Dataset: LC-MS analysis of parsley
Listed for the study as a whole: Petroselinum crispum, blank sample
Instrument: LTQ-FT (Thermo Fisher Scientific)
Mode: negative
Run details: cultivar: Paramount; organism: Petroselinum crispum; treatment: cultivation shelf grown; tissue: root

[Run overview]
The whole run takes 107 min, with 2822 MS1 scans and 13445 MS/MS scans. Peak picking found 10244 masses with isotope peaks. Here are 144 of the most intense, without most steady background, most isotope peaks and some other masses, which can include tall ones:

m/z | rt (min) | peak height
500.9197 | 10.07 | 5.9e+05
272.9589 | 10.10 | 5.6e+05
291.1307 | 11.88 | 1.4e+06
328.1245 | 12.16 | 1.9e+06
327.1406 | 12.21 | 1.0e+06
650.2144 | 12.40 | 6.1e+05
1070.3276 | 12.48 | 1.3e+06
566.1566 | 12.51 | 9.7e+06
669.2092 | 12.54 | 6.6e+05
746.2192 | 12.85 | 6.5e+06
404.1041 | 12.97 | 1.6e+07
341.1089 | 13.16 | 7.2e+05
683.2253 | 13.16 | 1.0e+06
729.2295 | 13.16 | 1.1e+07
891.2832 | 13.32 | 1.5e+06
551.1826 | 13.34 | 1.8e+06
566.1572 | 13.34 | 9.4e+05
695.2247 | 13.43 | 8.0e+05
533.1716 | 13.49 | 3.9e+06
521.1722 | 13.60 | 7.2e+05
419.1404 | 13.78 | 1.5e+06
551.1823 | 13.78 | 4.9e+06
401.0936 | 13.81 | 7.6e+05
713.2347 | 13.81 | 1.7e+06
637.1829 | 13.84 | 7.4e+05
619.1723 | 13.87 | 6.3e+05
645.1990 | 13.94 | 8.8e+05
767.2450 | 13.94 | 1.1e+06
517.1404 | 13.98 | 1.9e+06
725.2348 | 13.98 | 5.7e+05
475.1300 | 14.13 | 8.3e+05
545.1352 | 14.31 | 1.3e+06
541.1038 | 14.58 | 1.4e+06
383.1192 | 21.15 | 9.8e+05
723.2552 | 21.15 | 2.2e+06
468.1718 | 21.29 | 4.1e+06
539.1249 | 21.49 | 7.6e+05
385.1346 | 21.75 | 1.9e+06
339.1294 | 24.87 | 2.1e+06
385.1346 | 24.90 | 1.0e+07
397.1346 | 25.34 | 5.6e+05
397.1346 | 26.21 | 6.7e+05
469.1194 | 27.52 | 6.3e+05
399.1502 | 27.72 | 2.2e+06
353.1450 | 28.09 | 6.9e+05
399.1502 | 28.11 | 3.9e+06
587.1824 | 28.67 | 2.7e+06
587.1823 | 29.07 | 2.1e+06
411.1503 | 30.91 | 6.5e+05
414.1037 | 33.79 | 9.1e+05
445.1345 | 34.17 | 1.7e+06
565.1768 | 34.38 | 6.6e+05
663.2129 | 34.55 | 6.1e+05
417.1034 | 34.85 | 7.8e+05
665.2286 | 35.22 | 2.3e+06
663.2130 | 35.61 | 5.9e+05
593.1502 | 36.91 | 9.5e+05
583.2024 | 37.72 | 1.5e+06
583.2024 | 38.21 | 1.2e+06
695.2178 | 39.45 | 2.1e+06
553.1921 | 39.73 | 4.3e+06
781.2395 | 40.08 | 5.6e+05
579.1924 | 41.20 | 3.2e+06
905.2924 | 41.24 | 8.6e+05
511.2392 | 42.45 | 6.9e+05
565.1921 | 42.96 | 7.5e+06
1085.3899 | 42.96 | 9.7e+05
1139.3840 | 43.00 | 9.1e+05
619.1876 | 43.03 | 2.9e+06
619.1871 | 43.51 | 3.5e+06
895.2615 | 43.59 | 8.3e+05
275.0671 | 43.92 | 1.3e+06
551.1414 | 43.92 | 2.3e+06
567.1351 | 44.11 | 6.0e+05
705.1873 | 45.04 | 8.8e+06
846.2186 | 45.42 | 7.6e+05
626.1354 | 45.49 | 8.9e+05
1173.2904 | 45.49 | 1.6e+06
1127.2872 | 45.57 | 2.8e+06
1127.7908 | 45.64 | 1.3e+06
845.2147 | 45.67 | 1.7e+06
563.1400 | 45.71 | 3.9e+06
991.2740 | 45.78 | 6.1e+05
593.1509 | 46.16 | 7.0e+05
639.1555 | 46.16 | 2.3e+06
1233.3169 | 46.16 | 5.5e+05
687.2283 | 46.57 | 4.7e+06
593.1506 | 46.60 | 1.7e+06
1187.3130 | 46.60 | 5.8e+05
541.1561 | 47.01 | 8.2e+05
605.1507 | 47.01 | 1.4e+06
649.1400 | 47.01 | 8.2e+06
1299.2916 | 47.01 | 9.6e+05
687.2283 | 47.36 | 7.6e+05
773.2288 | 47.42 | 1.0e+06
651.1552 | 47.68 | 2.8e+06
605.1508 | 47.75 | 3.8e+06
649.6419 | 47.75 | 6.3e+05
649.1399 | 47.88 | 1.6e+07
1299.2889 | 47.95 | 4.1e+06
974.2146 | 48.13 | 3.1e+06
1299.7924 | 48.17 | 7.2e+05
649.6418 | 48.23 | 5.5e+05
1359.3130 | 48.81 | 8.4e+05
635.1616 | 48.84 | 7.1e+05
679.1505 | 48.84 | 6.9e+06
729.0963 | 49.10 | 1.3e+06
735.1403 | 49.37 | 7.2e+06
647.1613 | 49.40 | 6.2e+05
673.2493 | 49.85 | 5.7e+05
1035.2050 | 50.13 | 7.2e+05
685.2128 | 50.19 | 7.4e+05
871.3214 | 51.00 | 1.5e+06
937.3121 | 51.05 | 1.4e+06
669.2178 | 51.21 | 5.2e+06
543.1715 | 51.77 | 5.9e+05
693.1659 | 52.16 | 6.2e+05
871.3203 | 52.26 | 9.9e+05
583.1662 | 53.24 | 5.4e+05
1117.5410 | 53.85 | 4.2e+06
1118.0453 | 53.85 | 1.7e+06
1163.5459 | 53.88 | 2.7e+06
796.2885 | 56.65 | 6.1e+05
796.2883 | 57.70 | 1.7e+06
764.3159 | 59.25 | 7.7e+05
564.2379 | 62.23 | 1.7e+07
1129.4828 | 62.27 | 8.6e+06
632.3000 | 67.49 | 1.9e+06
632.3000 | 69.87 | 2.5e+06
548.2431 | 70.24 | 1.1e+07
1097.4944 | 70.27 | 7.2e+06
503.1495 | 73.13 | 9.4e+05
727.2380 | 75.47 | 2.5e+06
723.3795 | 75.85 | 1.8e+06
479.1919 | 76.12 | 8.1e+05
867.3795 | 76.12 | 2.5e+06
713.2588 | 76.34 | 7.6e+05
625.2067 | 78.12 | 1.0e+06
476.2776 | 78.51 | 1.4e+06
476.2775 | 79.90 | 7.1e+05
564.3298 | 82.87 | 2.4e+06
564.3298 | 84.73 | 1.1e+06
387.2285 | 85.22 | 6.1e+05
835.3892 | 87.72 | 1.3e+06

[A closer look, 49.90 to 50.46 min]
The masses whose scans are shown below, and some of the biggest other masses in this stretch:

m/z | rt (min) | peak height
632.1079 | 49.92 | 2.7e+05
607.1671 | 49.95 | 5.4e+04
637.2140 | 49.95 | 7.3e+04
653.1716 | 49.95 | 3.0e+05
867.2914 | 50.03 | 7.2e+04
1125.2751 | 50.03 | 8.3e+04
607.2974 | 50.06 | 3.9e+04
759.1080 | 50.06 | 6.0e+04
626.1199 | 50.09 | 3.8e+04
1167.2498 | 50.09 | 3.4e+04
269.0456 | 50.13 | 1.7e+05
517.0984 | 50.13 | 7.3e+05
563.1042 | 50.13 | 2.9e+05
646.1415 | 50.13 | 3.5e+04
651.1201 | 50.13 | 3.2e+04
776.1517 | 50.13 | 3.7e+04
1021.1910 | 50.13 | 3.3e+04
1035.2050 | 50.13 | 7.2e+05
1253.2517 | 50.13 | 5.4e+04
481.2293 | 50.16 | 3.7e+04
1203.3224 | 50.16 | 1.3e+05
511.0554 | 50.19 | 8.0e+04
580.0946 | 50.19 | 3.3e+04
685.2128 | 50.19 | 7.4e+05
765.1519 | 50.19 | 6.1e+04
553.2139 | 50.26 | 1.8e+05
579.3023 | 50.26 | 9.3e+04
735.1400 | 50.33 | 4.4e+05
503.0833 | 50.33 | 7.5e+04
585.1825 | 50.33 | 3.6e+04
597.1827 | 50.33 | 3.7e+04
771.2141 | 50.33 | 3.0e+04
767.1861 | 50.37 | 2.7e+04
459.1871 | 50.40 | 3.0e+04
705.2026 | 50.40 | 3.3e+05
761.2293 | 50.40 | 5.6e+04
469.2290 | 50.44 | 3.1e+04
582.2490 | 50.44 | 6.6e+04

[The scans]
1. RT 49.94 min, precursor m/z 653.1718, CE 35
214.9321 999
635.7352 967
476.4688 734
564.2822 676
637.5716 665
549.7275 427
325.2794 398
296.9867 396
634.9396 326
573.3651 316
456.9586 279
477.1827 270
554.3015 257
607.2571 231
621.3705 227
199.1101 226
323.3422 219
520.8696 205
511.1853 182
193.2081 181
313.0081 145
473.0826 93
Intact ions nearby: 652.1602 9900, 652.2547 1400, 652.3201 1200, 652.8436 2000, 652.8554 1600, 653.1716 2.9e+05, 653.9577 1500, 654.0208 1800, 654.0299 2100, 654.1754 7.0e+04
Tentative composition C29H33O17-. This scan alone may not settle the call. Some main peaks are unassigned, so the spectrum may be mixed.

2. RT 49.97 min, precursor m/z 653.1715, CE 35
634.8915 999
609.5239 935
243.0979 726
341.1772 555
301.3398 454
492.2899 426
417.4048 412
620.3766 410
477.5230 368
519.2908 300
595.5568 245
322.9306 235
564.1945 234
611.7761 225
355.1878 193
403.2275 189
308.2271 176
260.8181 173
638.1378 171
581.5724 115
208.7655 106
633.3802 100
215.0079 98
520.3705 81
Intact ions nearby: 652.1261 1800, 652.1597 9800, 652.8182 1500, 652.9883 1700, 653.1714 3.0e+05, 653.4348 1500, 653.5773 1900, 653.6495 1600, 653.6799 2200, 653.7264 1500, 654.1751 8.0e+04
Tentative composition C29H33O17-. This scan alone may not settle the call. Some main peaks are unassigned, so the spectrum may be mixed.

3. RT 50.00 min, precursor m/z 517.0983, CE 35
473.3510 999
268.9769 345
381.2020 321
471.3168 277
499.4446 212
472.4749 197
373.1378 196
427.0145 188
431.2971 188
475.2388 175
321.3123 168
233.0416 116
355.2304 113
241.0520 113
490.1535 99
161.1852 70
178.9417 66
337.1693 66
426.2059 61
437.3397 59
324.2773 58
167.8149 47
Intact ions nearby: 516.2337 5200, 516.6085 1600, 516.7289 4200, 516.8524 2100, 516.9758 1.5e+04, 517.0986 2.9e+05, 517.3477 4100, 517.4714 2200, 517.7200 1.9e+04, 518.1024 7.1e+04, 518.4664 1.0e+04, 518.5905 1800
Tentative composition C24H21O13-. This ion alone may not settle the call. Some main peaks are unassigned, so the spectrum may be mixed.

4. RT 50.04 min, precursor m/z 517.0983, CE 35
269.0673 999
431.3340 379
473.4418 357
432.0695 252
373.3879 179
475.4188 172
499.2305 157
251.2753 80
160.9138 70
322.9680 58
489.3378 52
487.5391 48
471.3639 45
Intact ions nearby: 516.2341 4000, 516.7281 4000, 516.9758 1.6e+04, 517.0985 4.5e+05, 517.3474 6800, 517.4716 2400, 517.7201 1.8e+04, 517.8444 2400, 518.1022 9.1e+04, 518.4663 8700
Tentative composition C24H21O13-. This ion alone may not settle the call.

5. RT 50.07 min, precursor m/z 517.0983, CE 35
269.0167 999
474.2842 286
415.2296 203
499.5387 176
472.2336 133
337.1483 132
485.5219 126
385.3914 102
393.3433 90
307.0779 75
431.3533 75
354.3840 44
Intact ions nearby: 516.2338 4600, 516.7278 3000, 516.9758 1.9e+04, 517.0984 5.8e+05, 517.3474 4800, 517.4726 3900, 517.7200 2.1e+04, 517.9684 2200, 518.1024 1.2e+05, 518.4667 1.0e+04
Tentative composition C24H21O13-. This ion alone may not settle the call. Some main peaks are unassigned, so the spectrum may be mixed.

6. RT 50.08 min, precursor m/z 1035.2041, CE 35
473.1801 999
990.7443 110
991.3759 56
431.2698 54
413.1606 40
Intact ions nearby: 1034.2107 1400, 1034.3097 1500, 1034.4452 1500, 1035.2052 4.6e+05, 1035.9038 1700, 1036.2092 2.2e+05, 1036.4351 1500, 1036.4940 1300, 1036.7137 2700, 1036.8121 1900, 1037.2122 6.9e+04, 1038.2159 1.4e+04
Fragments: 473.1801 C25H29O9-, 413.1606 C23H25O7-. Tentative composition C48H43O26-.

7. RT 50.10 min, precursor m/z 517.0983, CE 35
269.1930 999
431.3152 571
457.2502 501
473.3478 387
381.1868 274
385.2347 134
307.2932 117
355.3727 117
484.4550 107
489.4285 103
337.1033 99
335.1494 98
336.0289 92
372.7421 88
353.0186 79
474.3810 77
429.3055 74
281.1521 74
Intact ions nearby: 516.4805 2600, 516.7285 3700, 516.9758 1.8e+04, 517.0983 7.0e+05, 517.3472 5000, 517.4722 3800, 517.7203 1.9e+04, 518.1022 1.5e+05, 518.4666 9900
Tentative composition C24H21O13-. This ion alone may not settle the call. Some main peaks are unassigned, so the spectrum may be mixed.

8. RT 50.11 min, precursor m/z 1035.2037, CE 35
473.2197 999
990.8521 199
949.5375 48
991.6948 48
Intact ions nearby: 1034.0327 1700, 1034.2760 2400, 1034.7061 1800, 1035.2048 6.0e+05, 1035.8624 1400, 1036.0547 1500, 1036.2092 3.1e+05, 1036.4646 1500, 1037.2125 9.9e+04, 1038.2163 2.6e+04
Tentative composition C48H43O26-.

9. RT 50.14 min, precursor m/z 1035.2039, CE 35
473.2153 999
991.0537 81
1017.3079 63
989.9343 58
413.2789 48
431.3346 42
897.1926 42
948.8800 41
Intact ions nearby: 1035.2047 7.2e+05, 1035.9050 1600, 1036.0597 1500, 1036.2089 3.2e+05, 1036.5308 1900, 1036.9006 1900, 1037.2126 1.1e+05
Tentative composition C48H43O26-. This scan alone may not settle the call.

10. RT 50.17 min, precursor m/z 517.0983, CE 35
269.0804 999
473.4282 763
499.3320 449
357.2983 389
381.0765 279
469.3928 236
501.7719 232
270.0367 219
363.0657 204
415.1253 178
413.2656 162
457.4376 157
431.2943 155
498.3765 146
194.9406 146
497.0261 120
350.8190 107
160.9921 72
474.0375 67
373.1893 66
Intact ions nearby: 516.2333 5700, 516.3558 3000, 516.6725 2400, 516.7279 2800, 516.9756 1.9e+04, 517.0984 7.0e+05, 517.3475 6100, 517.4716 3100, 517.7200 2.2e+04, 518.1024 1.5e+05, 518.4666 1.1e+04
Tentative composition C24H21O13-. This ion alone may not settle the call. Some main peaks are unassigned, so the spectrum may be mixed.

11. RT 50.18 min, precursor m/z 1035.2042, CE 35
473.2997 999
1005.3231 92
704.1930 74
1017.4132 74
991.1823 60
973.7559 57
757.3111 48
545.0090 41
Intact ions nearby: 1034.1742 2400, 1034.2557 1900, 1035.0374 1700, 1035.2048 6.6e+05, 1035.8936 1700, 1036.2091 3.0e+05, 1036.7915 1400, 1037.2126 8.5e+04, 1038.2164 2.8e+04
Tentative composition C48H43O26-. This scan alone may not settle the call. Some main peaks are unassigned, so the spectrum may be mixed.

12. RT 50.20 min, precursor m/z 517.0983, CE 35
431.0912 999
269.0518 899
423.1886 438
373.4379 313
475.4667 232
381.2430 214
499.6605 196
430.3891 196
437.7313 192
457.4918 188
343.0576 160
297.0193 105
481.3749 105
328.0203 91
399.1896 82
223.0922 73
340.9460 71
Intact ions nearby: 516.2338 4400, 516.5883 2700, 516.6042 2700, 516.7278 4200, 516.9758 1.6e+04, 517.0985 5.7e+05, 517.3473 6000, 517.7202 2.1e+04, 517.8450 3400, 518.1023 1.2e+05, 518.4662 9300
Tentative composition C24H21O13-. This ion alone may not settle the call. Some main peaks are unassigned, so the spectrum may be mixed.

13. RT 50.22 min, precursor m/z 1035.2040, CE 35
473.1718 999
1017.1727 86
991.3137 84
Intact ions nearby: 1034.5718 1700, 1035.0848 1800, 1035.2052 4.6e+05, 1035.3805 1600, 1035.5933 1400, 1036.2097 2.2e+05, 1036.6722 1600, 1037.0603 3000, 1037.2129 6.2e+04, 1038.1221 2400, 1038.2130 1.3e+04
Tentative composition C48H43O26-. This scan alone may not settle the call.

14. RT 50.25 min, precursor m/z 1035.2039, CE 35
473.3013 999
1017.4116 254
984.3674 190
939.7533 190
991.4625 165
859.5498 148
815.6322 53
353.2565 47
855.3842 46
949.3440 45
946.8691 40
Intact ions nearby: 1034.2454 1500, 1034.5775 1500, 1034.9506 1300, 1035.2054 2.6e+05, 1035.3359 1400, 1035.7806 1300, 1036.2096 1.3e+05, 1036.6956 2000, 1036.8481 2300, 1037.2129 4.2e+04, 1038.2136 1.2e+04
Tentative composition C48H43O26-. This scan alone may not settle the call. Some main peaks are unassigned, so the spectrum may be mixed.

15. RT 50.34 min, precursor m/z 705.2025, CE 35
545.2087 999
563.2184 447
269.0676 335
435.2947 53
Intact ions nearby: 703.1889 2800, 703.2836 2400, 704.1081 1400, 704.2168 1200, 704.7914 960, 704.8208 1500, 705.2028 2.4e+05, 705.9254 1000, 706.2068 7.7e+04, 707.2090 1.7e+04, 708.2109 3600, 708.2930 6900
Ranked ion formulas (unconfirmed): C25H43N2O17P2-, score 0.14.

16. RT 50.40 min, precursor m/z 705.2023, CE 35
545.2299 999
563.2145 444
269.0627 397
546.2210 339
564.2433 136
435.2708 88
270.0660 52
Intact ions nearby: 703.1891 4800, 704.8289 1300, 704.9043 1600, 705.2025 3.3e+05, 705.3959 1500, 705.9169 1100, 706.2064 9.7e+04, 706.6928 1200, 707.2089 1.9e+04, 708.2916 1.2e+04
Assigned product ions: 564.2433 C30H32F2N5O4-, 545.2299 C30H28F3N6O-. C32H37BrF3N6O4- fits the precursor's mass; [M-H]- of C32H38BrF3N6O4. Structure not assigned.

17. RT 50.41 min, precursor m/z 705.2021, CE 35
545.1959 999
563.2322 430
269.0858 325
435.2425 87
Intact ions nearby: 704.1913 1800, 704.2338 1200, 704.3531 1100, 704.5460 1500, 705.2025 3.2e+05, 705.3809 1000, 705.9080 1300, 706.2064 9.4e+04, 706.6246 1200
Ranked ion formulas (unconfirmed): C27H38N4O16P-, score 0.13.

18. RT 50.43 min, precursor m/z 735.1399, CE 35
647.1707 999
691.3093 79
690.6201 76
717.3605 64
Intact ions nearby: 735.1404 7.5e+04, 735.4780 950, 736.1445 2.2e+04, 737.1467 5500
Ranked ion formulas (unconfirmed): C25H36O23P-, score 0.17.

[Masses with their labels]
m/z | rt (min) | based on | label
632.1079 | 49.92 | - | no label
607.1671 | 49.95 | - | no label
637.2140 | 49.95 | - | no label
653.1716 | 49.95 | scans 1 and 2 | tentatively C29H33O17- (the spectrum may be mixed)
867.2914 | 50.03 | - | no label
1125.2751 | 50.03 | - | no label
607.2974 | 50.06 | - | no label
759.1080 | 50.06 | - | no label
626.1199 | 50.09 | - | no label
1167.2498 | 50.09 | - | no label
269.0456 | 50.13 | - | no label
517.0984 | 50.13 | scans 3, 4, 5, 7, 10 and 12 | tentatively C24H21O13- (the spectrum may be mixed), which with 563.1042 and 580.0946 fits [M-H]- of C24H22O13
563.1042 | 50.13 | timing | probably [M+HCOO]- of the molecule that gives 517.0984 (tentatively C24H22O13)
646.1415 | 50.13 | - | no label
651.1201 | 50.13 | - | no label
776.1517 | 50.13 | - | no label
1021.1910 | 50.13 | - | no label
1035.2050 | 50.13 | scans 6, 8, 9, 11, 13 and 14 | tentatively C48H43O26-
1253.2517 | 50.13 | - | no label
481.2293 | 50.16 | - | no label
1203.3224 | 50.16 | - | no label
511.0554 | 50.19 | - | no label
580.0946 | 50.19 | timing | probably [M+NO3]- of the molecule that gives 517.0984 (tentatively C24H22O13)
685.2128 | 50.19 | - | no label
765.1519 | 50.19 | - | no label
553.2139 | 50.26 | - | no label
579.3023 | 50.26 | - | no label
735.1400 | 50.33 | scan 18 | no label
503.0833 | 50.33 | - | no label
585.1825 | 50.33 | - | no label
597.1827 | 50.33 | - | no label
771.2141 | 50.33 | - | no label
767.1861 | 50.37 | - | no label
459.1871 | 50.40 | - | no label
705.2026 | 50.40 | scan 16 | probably C32H38BrF3N6O4 [M-H]-
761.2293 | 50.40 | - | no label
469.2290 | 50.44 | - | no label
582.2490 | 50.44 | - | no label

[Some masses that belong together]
- At 50.13 min, 3 masses probably come from one molecule, C24H22O13: 517.0984 [M-H]-, 563.1042 [M+HCOO]- and 580.0946 [M+NO3]-.